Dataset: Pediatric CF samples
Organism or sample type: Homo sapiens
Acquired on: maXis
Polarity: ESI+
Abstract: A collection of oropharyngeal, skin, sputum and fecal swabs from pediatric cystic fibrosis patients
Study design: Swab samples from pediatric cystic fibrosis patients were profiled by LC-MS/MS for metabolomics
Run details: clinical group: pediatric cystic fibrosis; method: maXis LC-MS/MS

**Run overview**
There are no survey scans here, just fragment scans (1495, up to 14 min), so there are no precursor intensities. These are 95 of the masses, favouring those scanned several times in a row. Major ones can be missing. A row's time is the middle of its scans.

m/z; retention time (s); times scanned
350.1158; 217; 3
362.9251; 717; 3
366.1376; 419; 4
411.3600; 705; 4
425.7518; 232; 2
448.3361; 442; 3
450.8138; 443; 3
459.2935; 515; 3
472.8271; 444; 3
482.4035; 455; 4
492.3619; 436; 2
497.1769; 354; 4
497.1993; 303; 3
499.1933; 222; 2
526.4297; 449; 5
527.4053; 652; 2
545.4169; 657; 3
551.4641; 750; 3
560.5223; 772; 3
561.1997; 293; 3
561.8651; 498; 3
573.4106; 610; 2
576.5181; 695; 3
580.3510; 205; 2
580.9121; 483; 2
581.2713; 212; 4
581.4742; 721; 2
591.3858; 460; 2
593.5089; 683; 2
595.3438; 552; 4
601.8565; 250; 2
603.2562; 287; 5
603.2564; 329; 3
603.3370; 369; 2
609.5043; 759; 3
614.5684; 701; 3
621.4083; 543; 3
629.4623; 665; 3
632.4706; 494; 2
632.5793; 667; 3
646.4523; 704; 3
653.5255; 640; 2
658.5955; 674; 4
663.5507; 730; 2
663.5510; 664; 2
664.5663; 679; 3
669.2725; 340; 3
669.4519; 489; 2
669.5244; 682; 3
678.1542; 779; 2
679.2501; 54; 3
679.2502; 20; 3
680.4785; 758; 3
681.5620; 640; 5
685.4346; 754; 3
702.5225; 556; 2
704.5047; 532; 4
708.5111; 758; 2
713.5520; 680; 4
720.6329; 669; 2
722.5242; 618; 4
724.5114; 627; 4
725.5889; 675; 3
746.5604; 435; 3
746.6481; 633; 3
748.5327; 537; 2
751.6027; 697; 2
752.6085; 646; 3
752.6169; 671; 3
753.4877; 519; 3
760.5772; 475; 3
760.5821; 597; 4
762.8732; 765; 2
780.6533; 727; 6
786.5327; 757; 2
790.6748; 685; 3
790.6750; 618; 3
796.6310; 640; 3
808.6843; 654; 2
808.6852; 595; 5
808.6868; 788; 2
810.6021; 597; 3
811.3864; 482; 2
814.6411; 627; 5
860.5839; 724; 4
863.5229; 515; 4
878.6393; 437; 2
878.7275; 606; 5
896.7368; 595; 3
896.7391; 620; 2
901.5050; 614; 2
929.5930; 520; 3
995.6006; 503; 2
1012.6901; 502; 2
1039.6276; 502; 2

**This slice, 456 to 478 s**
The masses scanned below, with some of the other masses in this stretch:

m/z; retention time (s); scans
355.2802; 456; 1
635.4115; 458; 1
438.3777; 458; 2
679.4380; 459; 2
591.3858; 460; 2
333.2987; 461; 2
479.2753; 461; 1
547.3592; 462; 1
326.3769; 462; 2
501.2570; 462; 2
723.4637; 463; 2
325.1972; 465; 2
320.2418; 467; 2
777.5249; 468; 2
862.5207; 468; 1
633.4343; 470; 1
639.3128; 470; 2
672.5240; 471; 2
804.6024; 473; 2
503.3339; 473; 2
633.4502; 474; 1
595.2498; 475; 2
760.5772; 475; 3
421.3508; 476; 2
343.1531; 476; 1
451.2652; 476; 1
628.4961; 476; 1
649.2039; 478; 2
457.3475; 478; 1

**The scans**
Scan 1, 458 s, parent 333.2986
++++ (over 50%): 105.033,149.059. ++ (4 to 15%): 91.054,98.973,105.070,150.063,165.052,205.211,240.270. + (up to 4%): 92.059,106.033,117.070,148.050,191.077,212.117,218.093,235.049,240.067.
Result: Ion formula probably C19H41O4+. This scan alone may not settle the call.

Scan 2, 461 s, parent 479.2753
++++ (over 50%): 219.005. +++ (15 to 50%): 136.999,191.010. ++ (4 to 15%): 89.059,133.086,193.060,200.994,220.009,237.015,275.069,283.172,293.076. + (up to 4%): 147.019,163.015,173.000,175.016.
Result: By mass alone: 133.086 C6H13O3+, 89.059 C4H9O2+.

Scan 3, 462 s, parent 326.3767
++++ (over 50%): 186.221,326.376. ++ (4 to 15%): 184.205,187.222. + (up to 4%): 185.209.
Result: [M]+ of C22H48N; probably Didecyl-dimethylammonium, CCCCCCCCCC[N+](C)(C)CCCCCCCCCC or a near isomer. This scan alone may not settle the call.
Annotated peaks: 326.376 = C22H48N+ precursor | 186.221 = C12H28N+ | 184.205 = C12H26N+
Structure candidates for C22H48N [M]+, most likely first: Didecyl-dimethylammonium, CCCCCCCCCC[N+](C)(C)CCCCCCCCCC (36%) | other (64%)

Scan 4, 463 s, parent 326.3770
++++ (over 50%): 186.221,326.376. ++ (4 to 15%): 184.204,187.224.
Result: [M]+ of C22H48N; probably Didecyl-dimethylammonium, CCCCCCCCCC[N+](C)(C)CCCCCCCCCC or a near isomer. This scan alone may not settle the call.
Annotated peaks: 326.376 = C22H48N+ precursor | 186.221 = C12H28N+
Structure candidates for C22H48N [M]+, most likely first: Didecyl-dimethylammonium, CCCCCCCCCC[N+](C)(C)CCCCCCCCCC (36%) | other (64%)

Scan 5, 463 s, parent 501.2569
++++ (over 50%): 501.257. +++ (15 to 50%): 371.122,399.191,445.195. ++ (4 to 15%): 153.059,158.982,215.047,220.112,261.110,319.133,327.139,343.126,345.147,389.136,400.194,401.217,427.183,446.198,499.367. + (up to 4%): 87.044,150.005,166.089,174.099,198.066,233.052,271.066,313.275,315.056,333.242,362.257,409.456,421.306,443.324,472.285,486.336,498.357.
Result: Neutral losses: C4H8 to 445.195. By mass alone: 87.044 C4H7O2+.

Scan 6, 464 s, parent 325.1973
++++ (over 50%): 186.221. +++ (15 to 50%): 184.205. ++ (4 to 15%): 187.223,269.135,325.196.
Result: The ion is C16H30NaO5+. This ion alone may not settle the call. Much of the strong signal is not assigned to this ion.

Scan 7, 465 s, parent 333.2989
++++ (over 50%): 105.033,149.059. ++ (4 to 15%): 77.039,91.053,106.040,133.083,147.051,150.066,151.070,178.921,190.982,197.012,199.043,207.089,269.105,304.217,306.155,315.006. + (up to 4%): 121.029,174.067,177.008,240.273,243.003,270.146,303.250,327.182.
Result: Ion formula probably C19H41O4+. This scan alone may not settle the call.

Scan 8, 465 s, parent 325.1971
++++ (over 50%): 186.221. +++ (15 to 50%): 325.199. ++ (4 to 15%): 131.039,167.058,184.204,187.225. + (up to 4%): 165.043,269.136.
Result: Ion formula probably C16H30NaO5+. This ion alone may not settle the call. Much of the strong signal is not assigned to this ion.

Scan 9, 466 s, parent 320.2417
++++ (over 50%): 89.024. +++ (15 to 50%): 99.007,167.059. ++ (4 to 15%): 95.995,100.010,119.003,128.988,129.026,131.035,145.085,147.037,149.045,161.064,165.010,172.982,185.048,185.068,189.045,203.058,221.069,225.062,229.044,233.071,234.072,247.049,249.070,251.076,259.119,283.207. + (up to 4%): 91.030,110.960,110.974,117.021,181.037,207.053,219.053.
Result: Ion formula probably C16H34NO5+.
Annotated peaks: 145.085 = C7H13O3+ | 99.007 = C4H3O3+ | 89.024 = C3H5O3+

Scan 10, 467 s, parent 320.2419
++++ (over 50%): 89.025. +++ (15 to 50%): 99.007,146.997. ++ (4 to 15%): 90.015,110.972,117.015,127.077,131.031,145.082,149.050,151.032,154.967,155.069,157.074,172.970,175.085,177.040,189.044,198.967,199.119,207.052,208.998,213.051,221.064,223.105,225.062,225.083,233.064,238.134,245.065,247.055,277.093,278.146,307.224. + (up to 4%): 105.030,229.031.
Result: Ion formula probably C16H34NO5+. This scan alone may not settle the call.
Annotated peaks: 155.069 = C8H11O3+ | 99.007 = C4H3O3+

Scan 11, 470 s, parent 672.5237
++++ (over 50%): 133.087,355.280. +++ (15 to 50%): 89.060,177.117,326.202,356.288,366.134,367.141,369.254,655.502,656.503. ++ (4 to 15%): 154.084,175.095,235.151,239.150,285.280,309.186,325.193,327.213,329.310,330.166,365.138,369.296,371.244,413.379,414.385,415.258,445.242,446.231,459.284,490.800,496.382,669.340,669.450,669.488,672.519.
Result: Ion formula probably C34H74NO11+. This scan alone may not settle the call.

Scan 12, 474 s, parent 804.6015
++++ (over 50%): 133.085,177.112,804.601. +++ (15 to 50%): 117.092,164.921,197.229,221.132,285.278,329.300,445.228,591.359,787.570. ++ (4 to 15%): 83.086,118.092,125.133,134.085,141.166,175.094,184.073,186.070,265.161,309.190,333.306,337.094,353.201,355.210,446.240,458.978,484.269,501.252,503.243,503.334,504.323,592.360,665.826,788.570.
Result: Ion formula probably C40H86NO14+.
Annotated peaks: 804.601 = C40H86NO14+ precursor | 788.570 = C39H82NO14+ (loss of CH4) | 591.359 = C26H55O14+ | 355.210 = C19H31O6+ | 309.190 = C14H29O7+ | 285.278 = C18H37O2+ | 221.132 = C17H17+ | 177.112 = C8H17O4+ | 133.085 = C6H13O3+ | 125.133 = C9H17+ | 83.086 = C6H11+
Structure candidates for C40H82O14 [M+NH4]+, most likely first: CCCCCCCCCCCCCCOCCOCCOCCOCCOCCOCCOCCOCCOCCOCCOCCOCCOCCO (20%) | other (80%)

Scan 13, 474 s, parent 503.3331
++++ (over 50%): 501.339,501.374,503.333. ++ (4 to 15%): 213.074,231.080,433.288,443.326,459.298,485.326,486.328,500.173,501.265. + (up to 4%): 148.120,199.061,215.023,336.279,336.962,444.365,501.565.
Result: Ion formula probably C25H52KO7+. This ion alone may not settle the call. Much of the strong signal is not assigned to this ion.

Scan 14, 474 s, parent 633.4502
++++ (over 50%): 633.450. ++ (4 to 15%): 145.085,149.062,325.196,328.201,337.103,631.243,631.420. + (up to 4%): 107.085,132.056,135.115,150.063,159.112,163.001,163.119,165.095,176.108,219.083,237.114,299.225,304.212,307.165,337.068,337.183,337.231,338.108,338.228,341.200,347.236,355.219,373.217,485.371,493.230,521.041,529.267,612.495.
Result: By mass alone: 159.112 C7H15N2O2+, 107.085 C8H11+.

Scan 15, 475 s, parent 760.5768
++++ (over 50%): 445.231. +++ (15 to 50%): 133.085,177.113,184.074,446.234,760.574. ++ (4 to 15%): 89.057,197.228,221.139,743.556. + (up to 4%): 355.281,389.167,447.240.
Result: C38H82NO13+; most likely C38H78O13 as [M+NH4]+. No structure assigned. Much of the strong signal is not assigned to this ion.

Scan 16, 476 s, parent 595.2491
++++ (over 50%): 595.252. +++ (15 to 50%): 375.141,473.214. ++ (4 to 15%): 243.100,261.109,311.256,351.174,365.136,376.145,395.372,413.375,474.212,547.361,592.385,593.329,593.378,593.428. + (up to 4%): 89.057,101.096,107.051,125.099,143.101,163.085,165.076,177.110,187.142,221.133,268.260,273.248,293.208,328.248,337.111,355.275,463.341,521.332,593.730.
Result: Ion formula probably C31H40NaO10+.

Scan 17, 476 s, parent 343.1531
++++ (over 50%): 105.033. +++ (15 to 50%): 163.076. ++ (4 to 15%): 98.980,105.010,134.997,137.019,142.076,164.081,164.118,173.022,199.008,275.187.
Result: [M+H]+ of C20H22O5; best candidate, uncertain: Di(propylene glycol) dibenzoate, CC(COCC(C)OC(=O)c1ccccc1)OC(=O)c1ccccc1.
Annotated peaks: 163.076 = C10H11O2+ | 105.033 = C7H5O+
Structure candidates for C20H22O5 [M+H]+, most likely first: Di(propylene glycol) dibenzoate, CC(COCC(C)OC(=O)c1ccccc1)OC(=O)c1ccccc1 (57%) | 2-(2-benzoyloxypropoxy)propyl benzoate, CC(COC(=O)c1ccccc1)OCC(C)OC(=O)c1ccccc1 (15%) | 3-(2-benzoyloxypropoxy)propyl benzoate, CC(COCCCOC(=O)c1ccccc1)OC(=O)c1ccccc1 (14%) | other (14%)

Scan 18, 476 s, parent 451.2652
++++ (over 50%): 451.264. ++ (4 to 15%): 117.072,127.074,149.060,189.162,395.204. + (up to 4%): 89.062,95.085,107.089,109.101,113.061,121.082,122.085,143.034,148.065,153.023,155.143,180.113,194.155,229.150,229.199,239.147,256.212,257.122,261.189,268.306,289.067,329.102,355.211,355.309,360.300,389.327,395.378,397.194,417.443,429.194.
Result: Neutral losses: C4H8 to 395.204. By mass alone: 109.101 C8H13+, 95.085 C7H11+.

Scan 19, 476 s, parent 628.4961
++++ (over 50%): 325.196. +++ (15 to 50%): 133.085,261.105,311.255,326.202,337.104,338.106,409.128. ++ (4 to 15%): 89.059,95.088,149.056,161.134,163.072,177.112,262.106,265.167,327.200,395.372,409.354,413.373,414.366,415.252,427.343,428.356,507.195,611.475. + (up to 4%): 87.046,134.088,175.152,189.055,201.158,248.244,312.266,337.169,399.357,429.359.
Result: Ion formula probably C32H70NO10+.

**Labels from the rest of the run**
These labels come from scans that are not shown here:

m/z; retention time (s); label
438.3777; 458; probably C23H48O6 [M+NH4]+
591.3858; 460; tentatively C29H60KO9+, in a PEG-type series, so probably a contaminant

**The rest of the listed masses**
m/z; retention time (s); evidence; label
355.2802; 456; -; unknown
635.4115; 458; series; probably an ethoxylated polymer, in a series with steps of C2H4O
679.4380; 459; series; probably an ethoxylated polymer, in a series with steps of C2H4O
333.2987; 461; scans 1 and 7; tentatively C19H41O4+
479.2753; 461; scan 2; unknown
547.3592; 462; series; probably an ethoxylated polymer, in a series with steps of C2H4O
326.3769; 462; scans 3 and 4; likely Didecyl-dimethylammonium or an isomer, C22H48N [M]+, usually a lab contaminant
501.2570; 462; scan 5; unknown
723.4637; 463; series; probably an ethoxylated polymer, in a series with steps of C2H4O
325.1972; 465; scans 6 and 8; probably C16H30NaO5+ (the spectrum may be mixed)
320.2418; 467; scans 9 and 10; tentatively C16H34NO5+
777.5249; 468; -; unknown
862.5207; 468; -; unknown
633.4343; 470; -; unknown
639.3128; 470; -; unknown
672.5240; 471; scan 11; tentatively C34H74NO11+
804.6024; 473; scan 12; tentatively C40H86NO14+
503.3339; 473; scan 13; tentatively C25H52KO7+ (the spectrum may be mixed), in a PEG-type series, so probably a contaminant
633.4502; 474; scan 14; unknown
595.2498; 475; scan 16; tentatively C31H40NaO10+
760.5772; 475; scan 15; probably C38H78O13 [M+NH4]+ (the spectrum may be mixed)
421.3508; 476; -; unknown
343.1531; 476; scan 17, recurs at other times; tentatively Di(propylene glycol) dibenzoate, C20H22O5 [M+H]+, usually a lab contaminant (perhaps background, or a peak's tail)
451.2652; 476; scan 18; unknown
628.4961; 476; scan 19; tentatively C32H70NO10+
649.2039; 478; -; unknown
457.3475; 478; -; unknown